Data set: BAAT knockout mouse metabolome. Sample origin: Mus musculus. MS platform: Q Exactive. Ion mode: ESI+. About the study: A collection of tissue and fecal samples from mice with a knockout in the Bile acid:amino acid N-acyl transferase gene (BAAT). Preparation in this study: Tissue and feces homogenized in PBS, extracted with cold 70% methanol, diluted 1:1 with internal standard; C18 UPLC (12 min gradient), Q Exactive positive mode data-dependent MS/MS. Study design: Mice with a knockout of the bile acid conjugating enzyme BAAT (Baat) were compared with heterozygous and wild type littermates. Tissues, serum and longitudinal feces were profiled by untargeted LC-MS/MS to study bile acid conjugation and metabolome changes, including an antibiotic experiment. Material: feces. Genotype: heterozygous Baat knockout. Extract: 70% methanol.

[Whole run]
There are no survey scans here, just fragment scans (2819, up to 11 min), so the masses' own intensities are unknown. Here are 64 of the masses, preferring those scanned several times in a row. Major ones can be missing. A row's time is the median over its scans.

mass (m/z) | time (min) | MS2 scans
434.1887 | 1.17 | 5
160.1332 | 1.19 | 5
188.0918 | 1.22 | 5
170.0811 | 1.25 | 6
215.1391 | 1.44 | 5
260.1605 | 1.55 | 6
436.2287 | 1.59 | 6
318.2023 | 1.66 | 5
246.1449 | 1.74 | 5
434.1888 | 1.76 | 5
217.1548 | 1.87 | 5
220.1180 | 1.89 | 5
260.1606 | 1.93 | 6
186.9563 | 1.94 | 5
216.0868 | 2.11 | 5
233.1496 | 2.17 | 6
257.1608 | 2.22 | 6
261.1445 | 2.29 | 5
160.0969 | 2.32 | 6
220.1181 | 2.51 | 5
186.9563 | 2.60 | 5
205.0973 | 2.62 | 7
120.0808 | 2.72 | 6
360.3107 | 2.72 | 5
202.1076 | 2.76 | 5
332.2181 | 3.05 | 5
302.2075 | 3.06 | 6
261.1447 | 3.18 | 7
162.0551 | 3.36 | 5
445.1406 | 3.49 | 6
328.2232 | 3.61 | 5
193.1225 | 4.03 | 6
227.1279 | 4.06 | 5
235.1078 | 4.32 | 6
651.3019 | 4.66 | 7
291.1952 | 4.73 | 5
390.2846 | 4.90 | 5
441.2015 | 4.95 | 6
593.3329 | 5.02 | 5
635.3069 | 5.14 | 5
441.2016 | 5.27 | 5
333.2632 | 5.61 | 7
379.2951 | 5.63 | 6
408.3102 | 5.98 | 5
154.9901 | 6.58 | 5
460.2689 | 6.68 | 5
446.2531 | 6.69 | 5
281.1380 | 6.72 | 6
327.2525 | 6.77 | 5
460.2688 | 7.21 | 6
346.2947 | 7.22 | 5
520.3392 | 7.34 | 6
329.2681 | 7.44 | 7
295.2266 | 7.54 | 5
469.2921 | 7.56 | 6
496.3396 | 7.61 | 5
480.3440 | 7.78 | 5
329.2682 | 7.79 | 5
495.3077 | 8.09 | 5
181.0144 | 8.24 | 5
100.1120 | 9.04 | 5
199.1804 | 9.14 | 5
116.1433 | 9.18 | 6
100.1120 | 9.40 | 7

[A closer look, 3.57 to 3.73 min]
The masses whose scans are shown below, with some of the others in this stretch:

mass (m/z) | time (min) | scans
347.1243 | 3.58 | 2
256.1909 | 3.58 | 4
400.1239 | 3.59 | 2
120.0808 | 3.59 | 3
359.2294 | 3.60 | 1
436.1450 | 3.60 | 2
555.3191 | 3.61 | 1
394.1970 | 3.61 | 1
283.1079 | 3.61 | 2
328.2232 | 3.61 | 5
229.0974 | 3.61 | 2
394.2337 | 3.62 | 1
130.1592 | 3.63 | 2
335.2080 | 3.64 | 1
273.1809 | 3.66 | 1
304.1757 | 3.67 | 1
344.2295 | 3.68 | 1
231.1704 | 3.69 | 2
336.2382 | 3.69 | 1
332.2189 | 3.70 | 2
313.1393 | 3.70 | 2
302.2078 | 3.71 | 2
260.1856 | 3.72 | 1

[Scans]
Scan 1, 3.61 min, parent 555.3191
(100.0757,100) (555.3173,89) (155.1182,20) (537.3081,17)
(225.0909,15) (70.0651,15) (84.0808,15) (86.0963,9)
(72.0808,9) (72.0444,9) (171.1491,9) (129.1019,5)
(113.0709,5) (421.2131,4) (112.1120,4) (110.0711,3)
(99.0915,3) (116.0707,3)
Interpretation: Mass differences fit H2O to 537.3081. Fragments with one fitting formula: 171.1491 C9H19N2O+, 155.1182 C8H15N2O+, 129.1019 C6H13N2O+, 100.0757 C5H10NO+, 86.0963 C5H12N+, 84.0808 C5H10N+, 72.0808 C4H10N+, 72.0444 C3H6NO+, 70.0651 C4H8N+.

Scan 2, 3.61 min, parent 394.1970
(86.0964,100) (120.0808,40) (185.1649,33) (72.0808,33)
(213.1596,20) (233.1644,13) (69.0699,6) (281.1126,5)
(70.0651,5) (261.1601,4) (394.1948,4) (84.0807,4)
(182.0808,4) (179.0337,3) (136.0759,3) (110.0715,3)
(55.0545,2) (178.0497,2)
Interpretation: Tentatively Leu-Asp-Phe, CC(C)CC(N)C(=O)NC(CC(=O)O)C(=O)NC(Cc1ccccc1)C(=O)O or a related isomer (C19H27N3O6, [M+H]+).
Fragment ions:
- 394.1948 C19H28N3O6+ precursor
- 281.1126 C13H17N2O5+
- 261.1601 C15H21N2O2+
- 233.1644 C14H21N2O+
- 213.1596 C11H21N2O2+
- 185.1649 C10H21N2O+
- 120.0808 C8H10N+
- 86.0964 C5H12N+
- 84.0807 C5H10N+
- 72.0808 C4H10N+
- 70.0651 C4H8N+
- 69.0699 C5H9+

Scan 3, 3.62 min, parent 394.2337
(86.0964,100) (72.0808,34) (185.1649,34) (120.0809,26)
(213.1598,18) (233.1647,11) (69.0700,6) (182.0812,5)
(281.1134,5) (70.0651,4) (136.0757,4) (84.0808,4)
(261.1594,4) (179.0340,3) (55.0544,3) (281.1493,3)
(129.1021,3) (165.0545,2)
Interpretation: Tentatively Leu-Val-Tyr, CC(C)CC(N)C(=O)NC(C(=O)NC(Cc1ccc(O)cc1)C(=O)O)C(C)C or a related isomer (C20H31N3O5, [M+H]+).
Structure candidates for C20H31N3O5 [M+H]+, most likely first:
- 0.41 Leu-Val-Tyr, CC(C)CC(N)C(=O)NC(C(=O)NC(Cc1ccc(O)cc1)C(=O)O)C(C)C
- 0.12 Ile-Val-Tyr, CCC(C)C(N)C(=O)NC(C(=O)NC(Cc1ccc(O)cc1)C(=O)O)C(C)C
- 0.47 other
Fragment ions:
- 281.1134 C13H17N2O5+
- 233.1647 C14H21N2O+
- 213.1598 C11H21N2O2+
- 185.1649 C10H21N2O+
- 182.0812 C9H12NO3+
- 136.0757 C8H10NO+
- 120.0809 C8H10N+
- 86.0964 C5H12N+
- 84.0808 C5H10N+
- 72.0808 C4H10N+
- 70.0651 C4H8N+
- 69.0700 C5H9+

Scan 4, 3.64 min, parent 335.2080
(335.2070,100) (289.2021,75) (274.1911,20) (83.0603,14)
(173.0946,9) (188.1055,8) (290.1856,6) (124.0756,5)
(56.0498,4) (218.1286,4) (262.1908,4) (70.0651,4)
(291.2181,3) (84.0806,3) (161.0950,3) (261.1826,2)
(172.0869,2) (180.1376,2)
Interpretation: Mass differences fit CH2O2 to 289.2021. Formula candidates: C17H27N4O3+, score 0.73. The first would be C17H26N4O3 as [M+H]+. Assuming C17H27N4O3+: fragment formulas: 291.2181 C16H27N4O+, 290.1856 C16H24N3O2+, 289.2021 C16H25N4O+, 274.1911 C16H24N3O+, 262.1908 C15H24N3O+, 218.1286 C12H16N3O+, 124.0756 C7H10NO+, 84.0806 C5H10N+, 83.0603 C4H7N2+, 70.0651 C4H8N+, 56.0498 C3H6N+.

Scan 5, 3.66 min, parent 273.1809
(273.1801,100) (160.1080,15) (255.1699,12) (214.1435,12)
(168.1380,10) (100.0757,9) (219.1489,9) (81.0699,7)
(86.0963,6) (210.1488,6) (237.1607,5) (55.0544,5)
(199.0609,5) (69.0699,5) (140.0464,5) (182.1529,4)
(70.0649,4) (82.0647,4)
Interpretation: Ion formula C13H25N2O4+; adduct and structure open. This scan alone may not settle the call.
Fragment ions:
- 273.1801 C13H25N2O4+ precursor
- 255.1699 C13H23N2O3+
- 219.1489 C13H19N2O+
- 214.1435 C11H20NO3+
- 210.1488 C12H20NO2+
- 182.1529 C11H20NO+
- 168.1380 C10H18NO+
- 140.0464 C7H8O3+•
- 100.0757 C5H10NO+
- 86.0963 C5H12N+
- 82.0647 C5H8N+
- 81.0699 C6H9+
- 70.0649 C4H8N+
- 69.0699 C5H9+
- 55.0544 C4H7+

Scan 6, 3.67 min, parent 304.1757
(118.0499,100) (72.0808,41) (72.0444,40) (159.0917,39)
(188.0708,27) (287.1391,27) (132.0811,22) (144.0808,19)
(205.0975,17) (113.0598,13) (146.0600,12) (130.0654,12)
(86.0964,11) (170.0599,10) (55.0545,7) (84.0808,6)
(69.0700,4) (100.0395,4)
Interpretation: Best ion formula, uncertain: C14H26NO6+.
Structure candidates for C14H25NO6 [M+H]+, most likely first:
- 0.22 CC(C)(C)OC(=O)CN(CC(=O)O)CC(=O)OC(C)(C)C
- 0.78 other
Fragment ions:
- 188.0708 C11H10NO2+
- 146.0600 C9H8NO+
- 144.0808 C10H10N+
- 132.0811 C9H10N+
- 130.0654 C9H8N+
- 118.0499 C4H8NO3+
- 113.0598 C6H9O2+
- 100.0395 C4H6NO2+
- 86.0964 C5H12N+
- 84.0808 C5H10N+
- 72.0808 C4H10N+
- 72.0444 C3H6NO+
- 69.0700 C5H9+
- 55.0545 C4H7+

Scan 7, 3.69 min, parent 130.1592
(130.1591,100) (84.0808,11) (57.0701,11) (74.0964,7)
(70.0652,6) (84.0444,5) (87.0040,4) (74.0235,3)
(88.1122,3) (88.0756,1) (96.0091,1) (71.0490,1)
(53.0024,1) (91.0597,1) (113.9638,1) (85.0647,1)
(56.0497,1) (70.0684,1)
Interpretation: Ion formula C8H20N+; adduct and structure open.

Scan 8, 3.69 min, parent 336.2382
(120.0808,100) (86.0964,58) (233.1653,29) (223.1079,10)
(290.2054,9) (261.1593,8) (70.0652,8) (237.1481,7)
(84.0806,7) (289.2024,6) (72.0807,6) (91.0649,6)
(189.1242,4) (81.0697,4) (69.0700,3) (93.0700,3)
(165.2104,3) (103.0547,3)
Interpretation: Fragments with one fitting formula: 120.0808 C8H10N+, 86.0964 C5H12N+, 84.0806 C5H10N+, 72.0807 C4H10N+, 70.0652 C4H8N+. Commonly read as 120.0808 (phenylalanine immonium), 86.0964 (leucine or isoleucine immonium), though other structures fit. Formula candidates: C16H34NO6+, score 0.23.

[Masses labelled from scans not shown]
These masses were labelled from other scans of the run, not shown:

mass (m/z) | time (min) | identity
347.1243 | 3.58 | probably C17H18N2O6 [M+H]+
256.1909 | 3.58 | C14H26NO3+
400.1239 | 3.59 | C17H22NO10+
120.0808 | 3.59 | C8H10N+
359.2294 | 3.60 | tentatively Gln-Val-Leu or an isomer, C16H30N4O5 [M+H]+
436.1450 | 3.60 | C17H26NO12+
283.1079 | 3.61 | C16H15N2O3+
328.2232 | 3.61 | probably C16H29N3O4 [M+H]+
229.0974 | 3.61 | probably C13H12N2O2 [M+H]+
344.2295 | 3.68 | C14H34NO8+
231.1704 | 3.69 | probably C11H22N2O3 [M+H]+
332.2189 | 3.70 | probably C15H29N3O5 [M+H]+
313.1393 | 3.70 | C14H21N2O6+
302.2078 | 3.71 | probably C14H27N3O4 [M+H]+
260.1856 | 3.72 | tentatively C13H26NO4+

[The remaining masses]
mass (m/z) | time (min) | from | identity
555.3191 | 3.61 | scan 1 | unknown
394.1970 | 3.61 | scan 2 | tentatively Leu-Asp-Phe or an isomer, C19H27N3O6 [M+H]+
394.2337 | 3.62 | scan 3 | tentatively Leu-Val-Tyr or an isomer, C20H31N3O5 [M+H]+
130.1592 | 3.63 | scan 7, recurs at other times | probably C8H20N+ (perhaps background, or a peak's tail)
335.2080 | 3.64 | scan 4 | unknown
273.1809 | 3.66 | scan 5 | probably C13H25N2O4+
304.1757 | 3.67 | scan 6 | tentatively C14H26NO6+
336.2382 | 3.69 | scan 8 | unknown